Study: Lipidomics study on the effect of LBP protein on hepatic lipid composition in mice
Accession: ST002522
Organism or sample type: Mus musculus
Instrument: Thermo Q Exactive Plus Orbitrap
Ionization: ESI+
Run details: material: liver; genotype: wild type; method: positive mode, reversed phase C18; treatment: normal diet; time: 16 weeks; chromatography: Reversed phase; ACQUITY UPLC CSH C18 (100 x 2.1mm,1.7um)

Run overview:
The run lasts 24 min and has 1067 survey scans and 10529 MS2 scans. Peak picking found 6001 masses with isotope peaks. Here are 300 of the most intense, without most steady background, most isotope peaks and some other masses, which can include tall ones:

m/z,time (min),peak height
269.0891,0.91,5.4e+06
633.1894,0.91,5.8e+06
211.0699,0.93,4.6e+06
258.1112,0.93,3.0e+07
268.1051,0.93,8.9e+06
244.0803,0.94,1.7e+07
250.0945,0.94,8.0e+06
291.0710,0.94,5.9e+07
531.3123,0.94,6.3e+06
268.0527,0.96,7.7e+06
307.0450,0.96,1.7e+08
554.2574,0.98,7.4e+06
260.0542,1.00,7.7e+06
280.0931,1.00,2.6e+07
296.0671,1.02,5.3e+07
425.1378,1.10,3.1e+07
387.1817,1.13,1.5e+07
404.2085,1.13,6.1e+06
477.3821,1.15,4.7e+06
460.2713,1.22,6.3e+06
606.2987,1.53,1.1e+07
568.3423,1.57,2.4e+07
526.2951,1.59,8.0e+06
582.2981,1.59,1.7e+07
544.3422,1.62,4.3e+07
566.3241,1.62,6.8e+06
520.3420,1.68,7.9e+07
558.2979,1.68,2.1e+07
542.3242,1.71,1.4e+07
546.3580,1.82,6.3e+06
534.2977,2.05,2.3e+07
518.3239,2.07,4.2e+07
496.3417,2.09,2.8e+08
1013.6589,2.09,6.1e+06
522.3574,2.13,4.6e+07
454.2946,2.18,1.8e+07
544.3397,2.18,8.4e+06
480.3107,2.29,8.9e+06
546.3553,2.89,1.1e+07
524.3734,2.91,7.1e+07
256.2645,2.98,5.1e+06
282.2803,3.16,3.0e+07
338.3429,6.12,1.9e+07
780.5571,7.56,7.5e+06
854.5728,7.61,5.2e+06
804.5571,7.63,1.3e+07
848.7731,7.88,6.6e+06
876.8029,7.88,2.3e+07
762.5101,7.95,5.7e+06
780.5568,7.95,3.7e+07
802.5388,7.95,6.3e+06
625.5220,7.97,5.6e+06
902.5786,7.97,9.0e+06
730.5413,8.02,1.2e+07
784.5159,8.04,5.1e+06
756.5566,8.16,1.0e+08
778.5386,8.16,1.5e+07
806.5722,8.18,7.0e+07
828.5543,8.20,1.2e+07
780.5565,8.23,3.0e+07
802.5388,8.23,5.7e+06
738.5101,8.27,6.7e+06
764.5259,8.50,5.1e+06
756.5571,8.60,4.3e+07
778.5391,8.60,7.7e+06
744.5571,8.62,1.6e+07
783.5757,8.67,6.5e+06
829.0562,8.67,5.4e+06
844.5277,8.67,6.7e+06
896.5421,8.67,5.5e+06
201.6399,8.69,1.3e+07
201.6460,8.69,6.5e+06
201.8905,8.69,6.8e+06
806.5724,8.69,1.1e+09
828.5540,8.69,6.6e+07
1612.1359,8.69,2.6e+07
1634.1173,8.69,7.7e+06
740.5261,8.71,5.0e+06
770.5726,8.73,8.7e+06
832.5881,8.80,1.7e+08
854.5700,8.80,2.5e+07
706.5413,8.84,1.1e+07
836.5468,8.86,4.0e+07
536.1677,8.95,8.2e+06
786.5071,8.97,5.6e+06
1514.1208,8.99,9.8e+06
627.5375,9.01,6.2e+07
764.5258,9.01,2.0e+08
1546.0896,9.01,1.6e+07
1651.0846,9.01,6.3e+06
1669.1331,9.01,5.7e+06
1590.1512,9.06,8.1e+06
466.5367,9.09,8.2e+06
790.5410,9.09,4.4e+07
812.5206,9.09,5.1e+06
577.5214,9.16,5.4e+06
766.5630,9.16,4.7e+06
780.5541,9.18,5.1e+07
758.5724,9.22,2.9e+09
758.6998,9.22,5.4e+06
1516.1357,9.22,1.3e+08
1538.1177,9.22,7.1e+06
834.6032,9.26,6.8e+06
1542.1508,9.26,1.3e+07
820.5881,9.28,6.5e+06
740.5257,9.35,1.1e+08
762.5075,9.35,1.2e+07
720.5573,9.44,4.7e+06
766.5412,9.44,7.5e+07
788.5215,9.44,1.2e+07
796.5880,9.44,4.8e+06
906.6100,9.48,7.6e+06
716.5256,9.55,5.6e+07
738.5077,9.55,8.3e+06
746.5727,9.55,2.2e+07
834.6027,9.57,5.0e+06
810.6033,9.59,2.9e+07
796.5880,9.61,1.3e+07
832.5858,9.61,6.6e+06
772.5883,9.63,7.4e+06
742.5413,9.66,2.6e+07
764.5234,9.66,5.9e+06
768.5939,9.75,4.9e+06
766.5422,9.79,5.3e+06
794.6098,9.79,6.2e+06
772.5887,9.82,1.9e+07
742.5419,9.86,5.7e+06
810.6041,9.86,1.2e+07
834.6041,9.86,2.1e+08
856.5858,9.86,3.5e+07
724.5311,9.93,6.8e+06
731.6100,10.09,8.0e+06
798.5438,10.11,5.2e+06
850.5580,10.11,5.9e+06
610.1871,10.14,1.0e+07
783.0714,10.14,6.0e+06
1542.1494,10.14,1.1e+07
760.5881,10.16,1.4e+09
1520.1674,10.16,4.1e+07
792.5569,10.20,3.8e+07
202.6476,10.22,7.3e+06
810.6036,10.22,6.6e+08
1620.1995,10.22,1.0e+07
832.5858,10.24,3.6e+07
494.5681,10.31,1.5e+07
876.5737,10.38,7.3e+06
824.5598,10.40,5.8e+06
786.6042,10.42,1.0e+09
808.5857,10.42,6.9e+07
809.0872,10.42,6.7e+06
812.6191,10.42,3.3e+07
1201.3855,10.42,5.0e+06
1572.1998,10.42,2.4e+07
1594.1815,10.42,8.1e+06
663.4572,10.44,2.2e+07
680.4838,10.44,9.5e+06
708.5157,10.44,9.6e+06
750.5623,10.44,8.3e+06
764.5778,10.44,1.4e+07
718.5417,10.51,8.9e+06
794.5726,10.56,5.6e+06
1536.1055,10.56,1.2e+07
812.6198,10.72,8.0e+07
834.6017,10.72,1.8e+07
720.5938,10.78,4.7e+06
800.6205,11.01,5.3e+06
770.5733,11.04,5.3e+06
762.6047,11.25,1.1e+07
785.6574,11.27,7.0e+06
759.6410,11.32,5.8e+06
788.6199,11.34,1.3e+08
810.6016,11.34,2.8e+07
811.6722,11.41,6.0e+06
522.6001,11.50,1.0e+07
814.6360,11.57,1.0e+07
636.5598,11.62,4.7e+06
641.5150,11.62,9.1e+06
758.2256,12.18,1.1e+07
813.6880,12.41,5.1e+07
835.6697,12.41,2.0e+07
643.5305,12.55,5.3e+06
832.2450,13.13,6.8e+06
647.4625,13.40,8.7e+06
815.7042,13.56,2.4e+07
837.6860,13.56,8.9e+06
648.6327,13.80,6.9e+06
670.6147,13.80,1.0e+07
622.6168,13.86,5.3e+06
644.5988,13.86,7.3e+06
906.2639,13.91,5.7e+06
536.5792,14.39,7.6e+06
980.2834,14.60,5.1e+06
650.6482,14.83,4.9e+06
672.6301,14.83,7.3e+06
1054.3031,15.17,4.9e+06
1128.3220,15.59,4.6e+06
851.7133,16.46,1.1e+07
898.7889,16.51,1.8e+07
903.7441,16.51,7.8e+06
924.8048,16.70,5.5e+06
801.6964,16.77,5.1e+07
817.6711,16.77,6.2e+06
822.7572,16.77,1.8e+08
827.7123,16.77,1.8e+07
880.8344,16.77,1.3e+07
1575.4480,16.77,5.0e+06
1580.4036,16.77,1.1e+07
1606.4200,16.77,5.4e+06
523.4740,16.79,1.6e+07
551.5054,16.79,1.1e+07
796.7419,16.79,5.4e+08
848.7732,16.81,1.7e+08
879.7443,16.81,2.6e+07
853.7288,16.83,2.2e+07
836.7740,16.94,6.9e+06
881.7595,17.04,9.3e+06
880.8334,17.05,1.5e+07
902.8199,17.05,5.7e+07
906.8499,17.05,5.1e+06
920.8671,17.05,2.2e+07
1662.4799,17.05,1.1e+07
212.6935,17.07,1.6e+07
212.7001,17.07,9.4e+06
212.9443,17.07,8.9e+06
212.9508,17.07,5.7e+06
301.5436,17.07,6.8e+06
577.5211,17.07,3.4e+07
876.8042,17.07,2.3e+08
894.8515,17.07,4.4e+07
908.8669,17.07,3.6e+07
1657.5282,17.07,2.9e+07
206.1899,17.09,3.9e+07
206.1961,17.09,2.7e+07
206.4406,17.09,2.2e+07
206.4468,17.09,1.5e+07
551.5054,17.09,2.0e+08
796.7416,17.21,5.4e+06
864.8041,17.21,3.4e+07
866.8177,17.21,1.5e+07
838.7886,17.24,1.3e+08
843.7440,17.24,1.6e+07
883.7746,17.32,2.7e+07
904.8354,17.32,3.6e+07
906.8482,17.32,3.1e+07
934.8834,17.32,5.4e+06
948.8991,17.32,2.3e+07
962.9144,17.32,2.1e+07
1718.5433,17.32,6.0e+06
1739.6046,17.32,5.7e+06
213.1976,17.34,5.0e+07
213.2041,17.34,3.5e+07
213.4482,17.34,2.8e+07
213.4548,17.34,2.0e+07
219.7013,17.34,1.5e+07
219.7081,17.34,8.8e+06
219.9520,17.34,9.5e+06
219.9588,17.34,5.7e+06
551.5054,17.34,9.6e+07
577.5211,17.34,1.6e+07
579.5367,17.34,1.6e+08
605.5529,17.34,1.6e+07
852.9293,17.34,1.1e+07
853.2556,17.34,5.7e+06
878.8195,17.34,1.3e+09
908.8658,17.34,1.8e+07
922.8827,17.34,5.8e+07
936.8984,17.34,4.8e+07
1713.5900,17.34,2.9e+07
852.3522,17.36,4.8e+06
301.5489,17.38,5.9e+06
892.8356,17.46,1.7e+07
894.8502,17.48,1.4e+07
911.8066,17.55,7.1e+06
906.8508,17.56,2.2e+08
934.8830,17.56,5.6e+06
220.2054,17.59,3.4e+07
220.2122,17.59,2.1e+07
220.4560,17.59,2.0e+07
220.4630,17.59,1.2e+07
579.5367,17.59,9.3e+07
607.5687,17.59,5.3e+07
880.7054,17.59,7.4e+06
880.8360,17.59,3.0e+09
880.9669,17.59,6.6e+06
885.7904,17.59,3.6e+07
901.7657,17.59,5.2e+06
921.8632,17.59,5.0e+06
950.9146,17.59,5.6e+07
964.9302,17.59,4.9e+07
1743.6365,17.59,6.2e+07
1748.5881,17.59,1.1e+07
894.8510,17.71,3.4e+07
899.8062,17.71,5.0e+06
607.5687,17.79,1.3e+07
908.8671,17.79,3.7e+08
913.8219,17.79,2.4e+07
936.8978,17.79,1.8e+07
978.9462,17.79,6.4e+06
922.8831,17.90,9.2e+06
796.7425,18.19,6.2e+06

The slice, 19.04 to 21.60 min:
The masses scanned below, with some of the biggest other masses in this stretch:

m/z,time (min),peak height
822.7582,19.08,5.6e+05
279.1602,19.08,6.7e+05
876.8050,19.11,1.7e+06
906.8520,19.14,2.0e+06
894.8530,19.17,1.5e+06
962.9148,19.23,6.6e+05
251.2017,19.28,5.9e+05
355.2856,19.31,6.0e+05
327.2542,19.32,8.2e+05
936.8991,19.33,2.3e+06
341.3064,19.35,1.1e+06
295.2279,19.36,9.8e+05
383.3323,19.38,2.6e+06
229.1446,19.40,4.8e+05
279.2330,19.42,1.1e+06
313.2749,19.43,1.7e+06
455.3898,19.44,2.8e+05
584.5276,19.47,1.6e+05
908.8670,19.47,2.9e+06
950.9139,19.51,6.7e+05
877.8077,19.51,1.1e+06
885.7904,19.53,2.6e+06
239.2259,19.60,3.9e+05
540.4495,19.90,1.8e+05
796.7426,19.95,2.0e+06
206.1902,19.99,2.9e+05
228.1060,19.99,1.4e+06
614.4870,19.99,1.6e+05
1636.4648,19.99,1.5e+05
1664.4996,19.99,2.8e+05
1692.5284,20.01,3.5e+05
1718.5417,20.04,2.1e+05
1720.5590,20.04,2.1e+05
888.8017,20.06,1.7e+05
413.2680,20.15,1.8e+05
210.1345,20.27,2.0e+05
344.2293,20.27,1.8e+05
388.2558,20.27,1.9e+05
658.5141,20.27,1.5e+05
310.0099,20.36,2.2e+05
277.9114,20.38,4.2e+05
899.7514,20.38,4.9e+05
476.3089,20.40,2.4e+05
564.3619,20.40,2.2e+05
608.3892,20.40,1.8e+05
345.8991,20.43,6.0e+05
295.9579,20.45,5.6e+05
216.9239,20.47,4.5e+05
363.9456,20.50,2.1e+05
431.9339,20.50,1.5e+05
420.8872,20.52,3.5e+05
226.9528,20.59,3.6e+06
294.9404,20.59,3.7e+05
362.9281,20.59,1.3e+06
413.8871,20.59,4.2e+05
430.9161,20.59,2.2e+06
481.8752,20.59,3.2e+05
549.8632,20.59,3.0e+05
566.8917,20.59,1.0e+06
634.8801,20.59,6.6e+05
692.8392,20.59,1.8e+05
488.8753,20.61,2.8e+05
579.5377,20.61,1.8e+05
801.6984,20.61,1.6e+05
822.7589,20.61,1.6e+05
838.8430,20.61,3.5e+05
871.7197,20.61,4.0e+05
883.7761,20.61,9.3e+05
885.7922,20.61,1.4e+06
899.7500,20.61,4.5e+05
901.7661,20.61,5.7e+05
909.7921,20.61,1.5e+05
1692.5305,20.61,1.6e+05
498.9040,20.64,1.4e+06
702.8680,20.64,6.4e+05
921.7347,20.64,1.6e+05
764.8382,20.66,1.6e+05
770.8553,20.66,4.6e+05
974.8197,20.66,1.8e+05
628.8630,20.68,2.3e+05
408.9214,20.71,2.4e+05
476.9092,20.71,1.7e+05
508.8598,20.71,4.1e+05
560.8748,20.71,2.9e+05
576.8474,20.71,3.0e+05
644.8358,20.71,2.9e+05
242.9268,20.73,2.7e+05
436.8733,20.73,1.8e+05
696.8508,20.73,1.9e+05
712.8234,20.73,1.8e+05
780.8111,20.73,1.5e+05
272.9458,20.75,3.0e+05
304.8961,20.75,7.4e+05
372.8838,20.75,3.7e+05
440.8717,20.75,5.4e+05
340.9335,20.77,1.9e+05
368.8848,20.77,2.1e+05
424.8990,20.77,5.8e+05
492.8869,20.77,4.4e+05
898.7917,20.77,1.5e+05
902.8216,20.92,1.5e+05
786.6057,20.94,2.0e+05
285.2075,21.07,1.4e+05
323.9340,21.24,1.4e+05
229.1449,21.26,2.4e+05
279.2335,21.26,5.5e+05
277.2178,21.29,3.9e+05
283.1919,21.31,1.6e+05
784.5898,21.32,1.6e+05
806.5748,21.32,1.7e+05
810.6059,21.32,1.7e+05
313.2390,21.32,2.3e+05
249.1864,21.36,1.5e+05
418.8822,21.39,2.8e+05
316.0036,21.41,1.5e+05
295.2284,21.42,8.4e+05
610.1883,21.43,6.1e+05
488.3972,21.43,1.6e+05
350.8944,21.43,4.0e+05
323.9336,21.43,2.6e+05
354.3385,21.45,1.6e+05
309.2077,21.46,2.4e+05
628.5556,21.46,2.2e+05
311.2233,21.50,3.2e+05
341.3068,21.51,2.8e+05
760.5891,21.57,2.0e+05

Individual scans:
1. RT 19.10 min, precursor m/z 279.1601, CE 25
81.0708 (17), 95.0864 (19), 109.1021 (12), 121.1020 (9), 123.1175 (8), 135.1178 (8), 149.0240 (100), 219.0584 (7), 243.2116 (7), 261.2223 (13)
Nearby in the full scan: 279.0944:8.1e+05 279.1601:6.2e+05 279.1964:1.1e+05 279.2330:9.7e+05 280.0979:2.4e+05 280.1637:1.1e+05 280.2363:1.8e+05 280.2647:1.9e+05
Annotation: C16H23O4+; most likely C16H22O4 as [M+H]+. No structure assigned. Likely class: Benzene and substituted derivatives.
Possible structures for C16H22O4 [M+H]+ (probability):
- Dibutyl phthalate, CCCCOC(=O)c1ccccc1C(=O)OCCCC, p=12%
- Octyl hydrogen phthalate, CCCCCCCCOC(=O)c1ccccc1C(=O)O, p=3%
- something else, p=85%

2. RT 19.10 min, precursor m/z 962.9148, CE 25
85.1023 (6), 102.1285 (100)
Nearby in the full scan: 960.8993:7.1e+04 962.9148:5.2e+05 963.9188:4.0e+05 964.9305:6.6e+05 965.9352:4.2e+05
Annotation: The ion is C61H120NO6+.

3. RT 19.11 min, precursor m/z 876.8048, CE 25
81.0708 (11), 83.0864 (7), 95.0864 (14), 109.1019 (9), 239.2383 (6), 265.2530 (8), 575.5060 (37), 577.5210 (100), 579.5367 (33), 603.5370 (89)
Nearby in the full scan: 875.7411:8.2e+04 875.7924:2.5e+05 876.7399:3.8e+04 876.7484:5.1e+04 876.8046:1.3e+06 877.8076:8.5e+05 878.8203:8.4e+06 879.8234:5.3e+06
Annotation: Level 3: TG 52:2 | C55H102O6 | [M+NH4]+.

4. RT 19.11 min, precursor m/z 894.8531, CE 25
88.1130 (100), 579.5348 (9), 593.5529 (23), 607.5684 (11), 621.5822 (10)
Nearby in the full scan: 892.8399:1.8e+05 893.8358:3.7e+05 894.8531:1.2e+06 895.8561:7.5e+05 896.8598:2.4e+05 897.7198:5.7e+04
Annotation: The ion is C56H112NO6+.

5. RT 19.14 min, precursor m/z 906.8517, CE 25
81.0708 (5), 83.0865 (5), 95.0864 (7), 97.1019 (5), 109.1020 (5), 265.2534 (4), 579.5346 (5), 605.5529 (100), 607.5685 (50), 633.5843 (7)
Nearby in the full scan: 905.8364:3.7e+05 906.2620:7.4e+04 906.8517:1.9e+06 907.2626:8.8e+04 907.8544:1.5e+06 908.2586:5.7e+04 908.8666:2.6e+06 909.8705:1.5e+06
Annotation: triacylglycerol; TG 54:1; C57H108O6; [M+NH4]+.

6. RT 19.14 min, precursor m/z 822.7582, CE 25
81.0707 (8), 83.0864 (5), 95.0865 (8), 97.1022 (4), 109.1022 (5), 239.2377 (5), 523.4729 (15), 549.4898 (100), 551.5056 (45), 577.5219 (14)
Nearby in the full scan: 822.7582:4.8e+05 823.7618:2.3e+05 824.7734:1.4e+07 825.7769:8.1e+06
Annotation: [M+NH4]+ of TG 48:1, C51H96O6 (rule-based lipid annotation).

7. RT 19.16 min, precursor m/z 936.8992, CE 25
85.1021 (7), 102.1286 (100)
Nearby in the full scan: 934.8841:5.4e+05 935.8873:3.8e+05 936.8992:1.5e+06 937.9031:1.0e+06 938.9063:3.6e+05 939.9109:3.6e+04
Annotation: The ion is C59H118NO6+.

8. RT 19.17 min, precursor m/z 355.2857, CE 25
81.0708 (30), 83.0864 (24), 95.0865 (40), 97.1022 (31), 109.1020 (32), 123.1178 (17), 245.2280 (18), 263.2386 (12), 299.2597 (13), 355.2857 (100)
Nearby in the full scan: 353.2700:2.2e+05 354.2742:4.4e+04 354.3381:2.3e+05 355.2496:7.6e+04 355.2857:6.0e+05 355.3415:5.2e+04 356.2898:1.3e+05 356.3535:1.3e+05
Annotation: The ion is C21H39O4+.

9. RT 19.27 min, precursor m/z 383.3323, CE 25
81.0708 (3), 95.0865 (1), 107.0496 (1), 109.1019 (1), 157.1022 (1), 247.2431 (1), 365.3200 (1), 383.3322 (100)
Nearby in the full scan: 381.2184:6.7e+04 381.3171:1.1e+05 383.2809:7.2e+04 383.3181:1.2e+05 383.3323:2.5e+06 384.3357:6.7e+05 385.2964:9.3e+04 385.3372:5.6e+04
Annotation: Tentatively 3,5-cholestadien-7-one, CC(C)CCCC(C)C1CCC2C3C(=O)C=C4C=CCCC4(C)C3CCC12C (C27H42O, [M+H]+).
Possible structures (probability):
- 3,5-cholestadien-7-one, CC(C)CCCC(C)C1CCC2C3C(=O)C=C4C=CCCC4(C)C3CCC12C as [M+H]+, p=51%
- CC(C)CCCC(C)C1CCC2C3=CC=C4CC(=O)CCC4(C)C3CCC21C as [M+H]+, p=13%
- 7-Oxocholesterol, CC(C)CCCC(C)C1CCC2C3C(=O)C=C4CC(O)CCC4(C)C3CCC12C as [M+H-H2O]+, p=4%
- CC(C)CCCC(C)C1CCC2C3C(C=O)=C4C=CCCC4(C)C3CCC12C as [M+H]+, p=4%
- something else, p=28%

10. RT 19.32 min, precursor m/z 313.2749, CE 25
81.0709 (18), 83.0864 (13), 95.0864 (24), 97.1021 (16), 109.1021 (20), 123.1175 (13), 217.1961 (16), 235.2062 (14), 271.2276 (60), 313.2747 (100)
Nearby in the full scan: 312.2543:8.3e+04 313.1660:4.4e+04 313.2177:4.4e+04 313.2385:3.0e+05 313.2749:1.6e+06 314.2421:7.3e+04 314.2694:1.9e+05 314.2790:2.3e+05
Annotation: The ion is C19H37O3+. Possibly formed in the source.

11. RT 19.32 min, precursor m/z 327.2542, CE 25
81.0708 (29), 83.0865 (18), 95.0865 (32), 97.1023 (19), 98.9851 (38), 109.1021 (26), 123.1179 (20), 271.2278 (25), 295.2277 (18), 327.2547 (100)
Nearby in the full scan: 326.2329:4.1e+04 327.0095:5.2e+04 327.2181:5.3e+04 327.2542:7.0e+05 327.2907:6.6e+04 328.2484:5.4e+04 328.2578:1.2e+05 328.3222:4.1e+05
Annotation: The ion is C19H35O4+. A better scan would help confirm this.

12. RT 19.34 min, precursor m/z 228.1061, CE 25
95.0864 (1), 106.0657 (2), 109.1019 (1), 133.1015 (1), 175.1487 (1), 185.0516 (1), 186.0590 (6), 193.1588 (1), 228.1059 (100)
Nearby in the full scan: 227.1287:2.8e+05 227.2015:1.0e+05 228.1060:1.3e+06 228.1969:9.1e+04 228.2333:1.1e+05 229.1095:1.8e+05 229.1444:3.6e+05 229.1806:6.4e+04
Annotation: Precursor loses C3H6 to 186.0590. Fragments with one fitting formula: 109.1019 C8H13+, 106.0657 C7H8N+, 95.0864 C7H11+.

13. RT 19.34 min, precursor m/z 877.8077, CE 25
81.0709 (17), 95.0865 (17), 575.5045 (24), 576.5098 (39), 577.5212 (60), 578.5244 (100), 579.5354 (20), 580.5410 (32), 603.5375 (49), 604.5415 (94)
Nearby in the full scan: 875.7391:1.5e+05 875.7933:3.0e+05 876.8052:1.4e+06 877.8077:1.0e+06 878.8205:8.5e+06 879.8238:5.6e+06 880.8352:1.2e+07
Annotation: The ion is C55H106NO6+. The selected precursor is its M+1 isotope peak.

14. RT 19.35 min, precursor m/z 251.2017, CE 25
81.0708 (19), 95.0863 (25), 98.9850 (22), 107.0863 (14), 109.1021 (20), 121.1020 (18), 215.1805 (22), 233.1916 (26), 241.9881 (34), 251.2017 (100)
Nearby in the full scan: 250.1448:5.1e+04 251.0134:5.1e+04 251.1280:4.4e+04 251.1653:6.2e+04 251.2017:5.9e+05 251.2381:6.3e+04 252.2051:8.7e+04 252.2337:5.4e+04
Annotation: Precursor loses H2O to 233.1916, 2 H2O to 215.1805. The ion is C16H27O2+.

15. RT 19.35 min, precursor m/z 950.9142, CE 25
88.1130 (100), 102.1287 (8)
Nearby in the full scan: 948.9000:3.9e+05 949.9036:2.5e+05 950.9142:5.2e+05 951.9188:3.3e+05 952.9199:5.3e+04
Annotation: Tentative composition C60H120NO6+.

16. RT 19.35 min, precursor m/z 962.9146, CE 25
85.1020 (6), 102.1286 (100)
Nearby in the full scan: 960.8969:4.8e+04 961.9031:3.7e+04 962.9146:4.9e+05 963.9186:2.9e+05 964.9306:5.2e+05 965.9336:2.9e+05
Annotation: Tentative composition C61H120NO6+.

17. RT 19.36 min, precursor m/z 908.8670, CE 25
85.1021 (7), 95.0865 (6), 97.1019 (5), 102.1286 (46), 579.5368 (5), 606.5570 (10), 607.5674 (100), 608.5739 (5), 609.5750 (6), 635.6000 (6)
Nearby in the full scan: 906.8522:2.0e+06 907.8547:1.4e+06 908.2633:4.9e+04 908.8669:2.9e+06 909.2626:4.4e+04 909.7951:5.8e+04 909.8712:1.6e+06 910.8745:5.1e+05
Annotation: The ion is C57H114NO6+.

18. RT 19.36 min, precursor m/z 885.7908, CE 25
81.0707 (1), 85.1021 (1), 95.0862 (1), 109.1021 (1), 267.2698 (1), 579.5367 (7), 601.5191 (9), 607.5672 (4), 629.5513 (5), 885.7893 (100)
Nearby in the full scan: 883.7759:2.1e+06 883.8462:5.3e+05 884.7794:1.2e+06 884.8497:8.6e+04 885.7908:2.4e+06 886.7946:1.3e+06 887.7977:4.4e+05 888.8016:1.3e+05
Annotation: Fragments with one fitting formula: 109.1021 C8H13+, 95.0862 C7H11+, 85.1021 C6H13+, 81.0707 C6H9+.

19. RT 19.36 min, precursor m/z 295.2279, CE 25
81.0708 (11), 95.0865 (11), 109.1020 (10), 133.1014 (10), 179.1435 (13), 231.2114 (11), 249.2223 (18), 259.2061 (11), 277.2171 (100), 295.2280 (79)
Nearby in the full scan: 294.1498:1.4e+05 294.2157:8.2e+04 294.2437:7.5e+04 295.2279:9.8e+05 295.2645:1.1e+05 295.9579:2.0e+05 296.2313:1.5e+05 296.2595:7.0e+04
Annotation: Precursor loses CH2O2 to 249.2223, CH2O2 + H2O to 231.2114. C18H31O3+; most likely C18H30O3 as [M+H]+. No structure assigned.

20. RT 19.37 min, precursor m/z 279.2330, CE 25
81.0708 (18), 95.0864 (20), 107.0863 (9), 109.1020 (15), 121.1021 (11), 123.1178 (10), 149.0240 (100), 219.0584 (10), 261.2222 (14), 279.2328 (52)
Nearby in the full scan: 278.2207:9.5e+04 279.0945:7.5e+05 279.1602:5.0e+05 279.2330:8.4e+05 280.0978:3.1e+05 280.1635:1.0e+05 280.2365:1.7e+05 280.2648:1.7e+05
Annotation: The ion is C18H31O2+. The spectrum may be mixed.

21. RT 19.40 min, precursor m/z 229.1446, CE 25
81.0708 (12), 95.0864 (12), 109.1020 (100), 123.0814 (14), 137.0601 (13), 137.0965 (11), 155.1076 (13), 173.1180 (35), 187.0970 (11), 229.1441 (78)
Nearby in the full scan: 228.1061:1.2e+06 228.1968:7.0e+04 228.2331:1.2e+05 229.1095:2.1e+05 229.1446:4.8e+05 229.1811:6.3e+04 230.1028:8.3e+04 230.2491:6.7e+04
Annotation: C12H21O4+; most likely C12H20O4 as [M+H]+. No structure assigned.

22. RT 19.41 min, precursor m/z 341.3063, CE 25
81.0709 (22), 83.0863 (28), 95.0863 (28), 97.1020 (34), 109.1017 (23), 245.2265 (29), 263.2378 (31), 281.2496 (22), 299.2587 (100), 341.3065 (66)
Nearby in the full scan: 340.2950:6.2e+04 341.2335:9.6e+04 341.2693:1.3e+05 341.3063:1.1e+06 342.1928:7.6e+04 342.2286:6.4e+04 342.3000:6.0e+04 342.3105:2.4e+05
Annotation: The ion is C21H41O3+. Possibly formed in the source.

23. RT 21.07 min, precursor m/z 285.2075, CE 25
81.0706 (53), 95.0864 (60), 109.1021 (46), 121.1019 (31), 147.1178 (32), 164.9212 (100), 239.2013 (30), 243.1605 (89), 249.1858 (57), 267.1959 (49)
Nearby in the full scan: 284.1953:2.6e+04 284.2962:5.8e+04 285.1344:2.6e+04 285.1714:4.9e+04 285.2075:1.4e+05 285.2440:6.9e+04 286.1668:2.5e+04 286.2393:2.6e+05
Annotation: Precursor loses C3H6 to 243.1605. The ion is C16H29O4+. The spectrum may be mixed.

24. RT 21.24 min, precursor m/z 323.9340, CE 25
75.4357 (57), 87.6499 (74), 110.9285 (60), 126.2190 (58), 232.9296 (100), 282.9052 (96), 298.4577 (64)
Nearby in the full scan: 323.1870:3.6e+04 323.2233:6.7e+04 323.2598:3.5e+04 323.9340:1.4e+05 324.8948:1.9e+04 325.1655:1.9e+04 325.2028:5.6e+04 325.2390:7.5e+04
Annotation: Reads as inorganic or metal-containing ion.

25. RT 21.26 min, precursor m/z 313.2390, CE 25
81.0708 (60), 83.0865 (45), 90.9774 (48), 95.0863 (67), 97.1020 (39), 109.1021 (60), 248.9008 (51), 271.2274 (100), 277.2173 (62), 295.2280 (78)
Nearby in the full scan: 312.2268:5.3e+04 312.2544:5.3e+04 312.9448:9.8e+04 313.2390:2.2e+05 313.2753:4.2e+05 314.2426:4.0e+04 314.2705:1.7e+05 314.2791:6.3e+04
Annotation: The ion is C18H33O4+. The spectrum may be mixed.

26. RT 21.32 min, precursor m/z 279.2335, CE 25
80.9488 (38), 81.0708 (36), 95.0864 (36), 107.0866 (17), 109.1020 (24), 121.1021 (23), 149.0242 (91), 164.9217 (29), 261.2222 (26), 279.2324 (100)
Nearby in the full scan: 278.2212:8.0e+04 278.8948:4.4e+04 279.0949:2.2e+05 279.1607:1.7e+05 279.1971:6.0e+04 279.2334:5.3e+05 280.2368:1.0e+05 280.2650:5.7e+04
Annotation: The ion is C18H31O2+. The spectrum may be mixed.

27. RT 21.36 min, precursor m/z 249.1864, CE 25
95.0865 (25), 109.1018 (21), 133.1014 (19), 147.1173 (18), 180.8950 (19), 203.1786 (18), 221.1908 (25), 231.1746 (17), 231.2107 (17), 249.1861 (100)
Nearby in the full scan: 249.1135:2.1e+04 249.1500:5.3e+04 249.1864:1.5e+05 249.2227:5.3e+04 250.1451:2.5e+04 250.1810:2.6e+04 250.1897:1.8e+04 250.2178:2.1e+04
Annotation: The ion is C16H25O2+.

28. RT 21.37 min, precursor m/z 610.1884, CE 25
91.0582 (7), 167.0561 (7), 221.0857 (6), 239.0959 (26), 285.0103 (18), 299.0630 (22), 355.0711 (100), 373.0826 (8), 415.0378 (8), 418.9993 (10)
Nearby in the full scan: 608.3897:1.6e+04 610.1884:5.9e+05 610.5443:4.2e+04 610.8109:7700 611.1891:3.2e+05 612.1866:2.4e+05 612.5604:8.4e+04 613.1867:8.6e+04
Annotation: Reads as siloxane background ion.

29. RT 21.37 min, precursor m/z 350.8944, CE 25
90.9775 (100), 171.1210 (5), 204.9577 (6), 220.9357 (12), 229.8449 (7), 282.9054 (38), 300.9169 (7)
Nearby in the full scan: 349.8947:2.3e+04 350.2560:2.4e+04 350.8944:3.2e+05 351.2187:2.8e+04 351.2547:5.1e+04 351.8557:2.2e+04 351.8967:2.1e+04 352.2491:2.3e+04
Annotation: Reads as inorganic or metal-containing ion.

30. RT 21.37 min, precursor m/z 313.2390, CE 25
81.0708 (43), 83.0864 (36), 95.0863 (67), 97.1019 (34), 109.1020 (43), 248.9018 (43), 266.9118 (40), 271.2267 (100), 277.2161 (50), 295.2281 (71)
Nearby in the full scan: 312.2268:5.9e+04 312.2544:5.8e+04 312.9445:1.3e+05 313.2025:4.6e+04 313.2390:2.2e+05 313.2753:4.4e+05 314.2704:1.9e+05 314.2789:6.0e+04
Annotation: The ion is C18H33O4+. The spectrum may be mixed.

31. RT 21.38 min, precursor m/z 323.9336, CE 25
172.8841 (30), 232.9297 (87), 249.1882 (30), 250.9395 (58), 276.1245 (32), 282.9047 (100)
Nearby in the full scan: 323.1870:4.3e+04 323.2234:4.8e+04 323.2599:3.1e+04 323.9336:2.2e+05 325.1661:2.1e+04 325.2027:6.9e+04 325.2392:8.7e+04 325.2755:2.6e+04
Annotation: Reads as inorganic or metal-containing ion. A better scan would help confirm this.

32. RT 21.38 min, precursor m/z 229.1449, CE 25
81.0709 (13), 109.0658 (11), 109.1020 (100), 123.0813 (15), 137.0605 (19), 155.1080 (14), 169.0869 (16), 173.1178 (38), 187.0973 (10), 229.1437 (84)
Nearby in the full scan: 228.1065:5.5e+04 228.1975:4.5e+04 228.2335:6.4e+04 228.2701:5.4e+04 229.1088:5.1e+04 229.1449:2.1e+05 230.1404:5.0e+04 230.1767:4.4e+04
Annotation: Precursor loses C3H6 to 187.0973. Fragments with one fitting formula: 155.1080 C9H15O2+, 123.0813 C8H11O+, 109.1020 C8H13+, 109.0658 C7H9O+, 81.0709 C6H9+.

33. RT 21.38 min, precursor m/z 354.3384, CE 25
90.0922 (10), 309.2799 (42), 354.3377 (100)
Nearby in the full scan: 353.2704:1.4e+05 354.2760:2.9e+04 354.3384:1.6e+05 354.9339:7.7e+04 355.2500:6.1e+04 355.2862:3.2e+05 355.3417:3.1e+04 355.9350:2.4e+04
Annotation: The ion is C22H44NO2+.

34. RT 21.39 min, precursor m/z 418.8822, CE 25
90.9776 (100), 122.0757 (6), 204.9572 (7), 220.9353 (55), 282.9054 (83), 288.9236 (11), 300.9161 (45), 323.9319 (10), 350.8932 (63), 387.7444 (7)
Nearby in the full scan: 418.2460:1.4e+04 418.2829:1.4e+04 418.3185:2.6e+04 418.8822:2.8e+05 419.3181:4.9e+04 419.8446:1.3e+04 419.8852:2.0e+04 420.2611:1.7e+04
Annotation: Reads as inorganic or metal-containing ion.

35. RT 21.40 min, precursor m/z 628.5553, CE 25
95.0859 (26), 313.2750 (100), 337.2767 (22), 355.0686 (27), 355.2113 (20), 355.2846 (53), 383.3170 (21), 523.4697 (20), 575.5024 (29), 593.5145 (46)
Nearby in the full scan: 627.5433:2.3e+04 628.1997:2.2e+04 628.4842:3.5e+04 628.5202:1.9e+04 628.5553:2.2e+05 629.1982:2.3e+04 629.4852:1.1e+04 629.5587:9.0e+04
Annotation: Tentative composition C37H74NO6+. A better scan would help confirm this.

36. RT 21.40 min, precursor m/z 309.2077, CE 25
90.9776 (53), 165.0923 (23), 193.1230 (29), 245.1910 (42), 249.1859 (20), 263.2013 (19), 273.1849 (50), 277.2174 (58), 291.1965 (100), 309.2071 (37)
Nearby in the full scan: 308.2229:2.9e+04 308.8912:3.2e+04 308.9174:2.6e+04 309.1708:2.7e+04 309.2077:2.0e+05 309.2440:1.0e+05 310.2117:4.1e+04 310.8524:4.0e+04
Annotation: The ion is C18H29O4+. The spectrum may be mixed.

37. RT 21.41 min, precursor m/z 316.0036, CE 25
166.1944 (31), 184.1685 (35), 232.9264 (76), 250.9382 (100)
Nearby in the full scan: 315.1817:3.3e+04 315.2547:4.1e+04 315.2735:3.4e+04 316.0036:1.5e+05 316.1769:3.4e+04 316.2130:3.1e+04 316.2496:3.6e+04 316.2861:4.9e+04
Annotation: Reads as inorganic or metal-containing ion. The spectrum may be mixed.

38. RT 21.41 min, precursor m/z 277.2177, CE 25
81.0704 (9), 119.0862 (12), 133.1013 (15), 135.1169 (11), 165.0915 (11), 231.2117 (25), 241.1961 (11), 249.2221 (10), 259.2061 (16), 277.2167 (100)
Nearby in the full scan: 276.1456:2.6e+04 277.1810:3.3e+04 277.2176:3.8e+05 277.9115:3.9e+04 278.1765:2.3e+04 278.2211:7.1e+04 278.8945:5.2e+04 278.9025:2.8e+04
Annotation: Fragments with one fitting formula: 119.0862 C9H11+, 81.0704 C6H9+.

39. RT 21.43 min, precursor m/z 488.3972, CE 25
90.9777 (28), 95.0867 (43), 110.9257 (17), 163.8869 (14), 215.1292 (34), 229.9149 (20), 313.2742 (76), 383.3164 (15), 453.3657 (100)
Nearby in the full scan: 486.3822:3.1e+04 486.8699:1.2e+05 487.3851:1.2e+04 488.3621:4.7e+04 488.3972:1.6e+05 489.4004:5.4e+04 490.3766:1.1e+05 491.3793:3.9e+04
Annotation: The ion is C27H54NO6+. A better scan would help confirm this.

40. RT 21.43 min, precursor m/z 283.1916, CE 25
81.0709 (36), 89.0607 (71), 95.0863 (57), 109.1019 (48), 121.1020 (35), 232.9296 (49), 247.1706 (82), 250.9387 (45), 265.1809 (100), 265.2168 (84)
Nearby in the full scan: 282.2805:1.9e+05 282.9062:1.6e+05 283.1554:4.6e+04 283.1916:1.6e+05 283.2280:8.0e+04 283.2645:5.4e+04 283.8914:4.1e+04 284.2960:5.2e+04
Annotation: Precursor loses H2O to 265.1809, 2 H2O to 247.1706. C16H27O4+; most likely C16H26O4 as [M+H]+. No structure assigned. The spectrum may be mixed.

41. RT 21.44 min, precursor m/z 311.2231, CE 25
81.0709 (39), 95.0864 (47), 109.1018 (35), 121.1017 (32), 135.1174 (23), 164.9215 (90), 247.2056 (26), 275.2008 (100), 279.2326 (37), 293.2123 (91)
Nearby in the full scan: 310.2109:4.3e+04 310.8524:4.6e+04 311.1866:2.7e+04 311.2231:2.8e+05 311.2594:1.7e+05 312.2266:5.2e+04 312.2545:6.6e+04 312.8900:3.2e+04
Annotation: The ion is C18H31O4+. The spectrum may be mixed.

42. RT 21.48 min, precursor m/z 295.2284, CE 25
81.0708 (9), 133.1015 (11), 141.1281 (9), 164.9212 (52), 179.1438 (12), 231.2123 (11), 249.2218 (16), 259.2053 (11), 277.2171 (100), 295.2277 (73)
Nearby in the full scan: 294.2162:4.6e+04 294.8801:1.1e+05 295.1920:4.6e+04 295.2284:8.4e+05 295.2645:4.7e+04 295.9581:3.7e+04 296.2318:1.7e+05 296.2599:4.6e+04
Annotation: Precursor loses CH2O2 + H2O to 231.2123. C18H31O3+; most likely C18H30O3 as [M+H]+. No structure assigned.

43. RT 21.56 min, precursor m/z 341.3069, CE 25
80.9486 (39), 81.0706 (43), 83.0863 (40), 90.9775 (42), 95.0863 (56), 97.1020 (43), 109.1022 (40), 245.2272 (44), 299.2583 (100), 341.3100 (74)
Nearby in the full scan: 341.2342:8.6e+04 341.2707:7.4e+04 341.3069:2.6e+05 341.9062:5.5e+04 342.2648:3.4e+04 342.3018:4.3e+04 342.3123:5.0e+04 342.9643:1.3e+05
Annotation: Fragments with one fitting formula: 109.1022 C8H13+, 97.1020 C7H13+, 95.0863 C7H11+, 83.0863 C6H11+, 81.0706 C6H9+.

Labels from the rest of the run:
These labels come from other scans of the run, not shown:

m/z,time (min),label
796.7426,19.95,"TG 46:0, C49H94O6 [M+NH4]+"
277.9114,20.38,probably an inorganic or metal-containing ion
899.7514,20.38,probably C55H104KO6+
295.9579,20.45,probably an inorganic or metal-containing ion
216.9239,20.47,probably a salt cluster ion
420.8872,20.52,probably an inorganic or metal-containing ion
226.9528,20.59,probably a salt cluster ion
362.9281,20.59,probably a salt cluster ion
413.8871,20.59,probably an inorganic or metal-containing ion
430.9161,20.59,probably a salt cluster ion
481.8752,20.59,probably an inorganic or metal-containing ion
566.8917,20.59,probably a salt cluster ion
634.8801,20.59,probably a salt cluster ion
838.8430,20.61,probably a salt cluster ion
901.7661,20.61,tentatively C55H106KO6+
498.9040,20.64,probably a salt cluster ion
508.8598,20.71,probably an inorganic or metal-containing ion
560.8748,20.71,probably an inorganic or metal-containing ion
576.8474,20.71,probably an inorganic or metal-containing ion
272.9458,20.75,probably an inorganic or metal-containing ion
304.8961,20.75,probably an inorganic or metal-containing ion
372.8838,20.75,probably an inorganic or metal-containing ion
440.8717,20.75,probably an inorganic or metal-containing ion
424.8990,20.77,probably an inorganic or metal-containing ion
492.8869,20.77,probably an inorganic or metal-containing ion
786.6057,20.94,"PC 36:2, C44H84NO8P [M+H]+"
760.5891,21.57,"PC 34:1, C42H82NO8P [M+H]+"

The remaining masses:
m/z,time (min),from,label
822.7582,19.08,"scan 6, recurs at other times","TG 48:1, C51H96O6 [M+NH4]+ (perhaps background, or a peak's tail)"
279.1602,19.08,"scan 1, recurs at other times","probably C16H22O4 [M+H]+ (perhaps background, or a peak's tail)"
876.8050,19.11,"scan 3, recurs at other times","TG 52:2, C55H102O6 [M+NH4]+ (perhaps background, or a peak's tail)"
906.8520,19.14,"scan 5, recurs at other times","TG 54:1, C57H108O6 [M+NH4]+ (perhaps background, or a peak's tail)"
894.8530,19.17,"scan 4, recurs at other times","C56H112NO6+ (perhaps background, or a peak's tail)"
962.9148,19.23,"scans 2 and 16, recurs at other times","C61H120NO6+ (perhaps background, or a peak's tail)"
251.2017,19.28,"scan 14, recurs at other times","C16H27O2+ (perhaps background, or a peak's tail)"
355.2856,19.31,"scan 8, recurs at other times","C21H39O4+ (perhaps background, or a peak's tail)"
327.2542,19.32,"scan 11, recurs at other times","probably C19H35O4+ (perhaps background, or a peak's tail)"
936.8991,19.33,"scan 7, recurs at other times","C59H118NO6+ (perhaps background, or a peak's tail)"
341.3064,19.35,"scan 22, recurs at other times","C21H41O3+ (perhaps background, or a peak's tail)"
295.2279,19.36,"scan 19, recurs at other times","probably C18H30O3 [M+H]+ (perhaps background, or a peak's tail)"
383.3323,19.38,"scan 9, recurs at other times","tentatively 3,5-cholestadien-7-one, C27H42O [M+H]+ (perhaps background, or a peak's tail)"
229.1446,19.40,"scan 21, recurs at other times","probably C12H20O4 [M+H]+ (perhaps background, or a peak's tail)"
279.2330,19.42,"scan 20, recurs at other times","probably C18H31O2+ (the spectrum may be mixed) (perhaps background, or a peak's tail)"
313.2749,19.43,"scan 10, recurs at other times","C19H37O3+ (perhaps background, or a peak's tail)"
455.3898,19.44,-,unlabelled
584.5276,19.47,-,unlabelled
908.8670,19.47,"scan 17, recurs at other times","probably C57H114NO6+ (perhaps background, or a peak's tail)"
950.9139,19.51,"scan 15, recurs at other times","tentatively C60H120NO6+ (perhaps background, or a peak's tail)"
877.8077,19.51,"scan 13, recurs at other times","perhaps an isotope peak of C55H106NO6+ (perhaps background, or a peak's tail)"
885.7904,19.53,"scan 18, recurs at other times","unlabelled (perhaps background, or a peak's tail)"
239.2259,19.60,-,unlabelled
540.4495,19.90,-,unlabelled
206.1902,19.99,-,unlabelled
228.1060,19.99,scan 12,unlabelled
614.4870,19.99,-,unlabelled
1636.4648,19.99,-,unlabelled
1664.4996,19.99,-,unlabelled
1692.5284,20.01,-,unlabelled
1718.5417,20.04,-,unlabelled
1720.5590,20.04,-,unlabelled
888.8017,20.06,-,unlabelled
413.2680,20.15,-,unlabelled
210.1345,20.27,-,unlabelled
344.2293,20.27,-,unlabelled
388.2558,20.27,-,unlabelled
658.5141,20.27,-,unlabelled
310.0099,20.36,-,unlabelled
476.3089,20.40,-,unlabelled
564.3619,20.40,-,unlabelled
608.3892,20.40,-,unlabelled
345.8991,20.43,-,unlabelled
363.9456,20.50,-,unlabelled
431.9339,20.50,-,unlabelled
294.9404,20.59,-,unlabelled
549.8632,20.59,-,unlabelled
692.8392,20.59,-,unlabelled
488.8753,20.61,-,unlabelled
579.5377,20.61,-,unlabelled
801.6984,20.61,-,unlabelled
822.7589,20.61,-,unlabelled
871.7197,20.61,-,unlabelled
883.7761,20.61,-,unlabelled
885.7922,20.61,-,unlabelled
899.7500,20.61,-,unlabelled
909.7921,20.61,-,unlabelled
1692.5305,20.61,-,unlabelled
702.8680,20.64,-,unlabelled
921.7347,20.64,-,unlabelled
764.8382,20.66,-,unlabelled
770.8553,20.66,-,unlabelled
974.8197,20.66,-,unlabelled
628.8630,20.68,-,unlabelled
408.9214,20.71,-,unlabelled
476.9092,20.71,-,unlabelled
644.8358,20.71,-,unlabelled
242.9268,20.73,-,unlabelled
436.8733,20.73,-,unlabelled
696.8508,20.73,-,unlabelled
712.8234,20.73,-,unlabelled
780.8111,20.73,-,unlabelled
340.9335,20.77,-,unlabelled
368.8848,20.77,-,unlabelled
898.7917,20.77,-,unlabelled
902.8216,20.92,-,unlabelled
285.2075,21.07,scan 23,C16H29O4+ (the spectrum may be mixed)
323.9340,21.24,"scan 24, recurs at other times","probably an inorganic or metal-containing ion (perhaps background, or a peak's tail)"
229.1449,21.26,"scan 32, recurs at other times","unlabelled (perhaps background, or a peak's tail)"
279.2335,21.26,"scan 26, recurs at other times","C18H31O2+ (the spectrum may be mixed) (perhaps background, or a peak's tail)"
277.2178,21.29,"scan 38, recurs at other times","unlabelled (perhaps background, or a peak's tail)"
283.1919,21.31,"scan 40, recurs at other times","probably C16H26O4 [M+H]+ (the spectrum may be mixed) (perhaps background, or a peak's tail)"
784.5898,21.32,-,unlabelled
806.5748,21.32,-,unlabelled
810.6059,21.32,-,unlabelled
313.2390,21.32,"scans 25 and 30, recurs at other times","C18H33O4+ (the spectrum may be mixed) (perhaps background, or a peak's tail)"
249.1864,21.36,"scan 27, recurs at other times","C16H25O2+ (perhaps background, or a peak's tail)"
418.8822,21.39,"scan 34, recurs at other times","probably an inorganic or metal-containing ion (perhaps background, or a peak's tail)"
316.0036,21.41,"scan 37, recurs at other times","probably an inorganic or metal-containing ion (perhaps background, or a peak's tail)"
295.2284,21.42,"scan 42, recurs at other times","probably C18H30O3 [M+H]+ (perhaps background, or a peak's tail)"
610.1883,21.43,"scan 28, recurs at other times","probably a siloxane background ion (perhaps background, or a peak's tail)"
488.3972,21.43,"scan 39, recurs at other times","probably C27H54NO6+ (perhaps background, or a peak's tail)"
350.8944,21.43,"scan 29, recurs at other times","probably an inorganic or metal-containing ion (perhaps background, or a peak's tail)"
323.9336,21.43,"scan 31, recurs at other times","probably an inorganic or metal-containing ion (perhaps background, or a peak's tail)"
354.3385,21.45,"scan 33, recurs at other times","probably C22H44NO2+ (perhaps background, or a peak's tail)"
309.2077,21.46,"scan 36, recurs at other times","probably C18H29O4+ (the spectrum may be mixed) (perhaps background, or a peak's tail)"
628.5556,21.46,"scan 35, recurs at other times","tentatively C37H74NO6+ (perhaps background, or a peak's tail)"
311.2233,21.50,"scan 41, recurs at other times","probably C18H31O4+ (the spectrum may be mixed) (perhaps background, or a peak's tail)"
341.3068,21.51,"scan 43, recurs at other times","unlabelled (perhaps background, or a peak's tail)"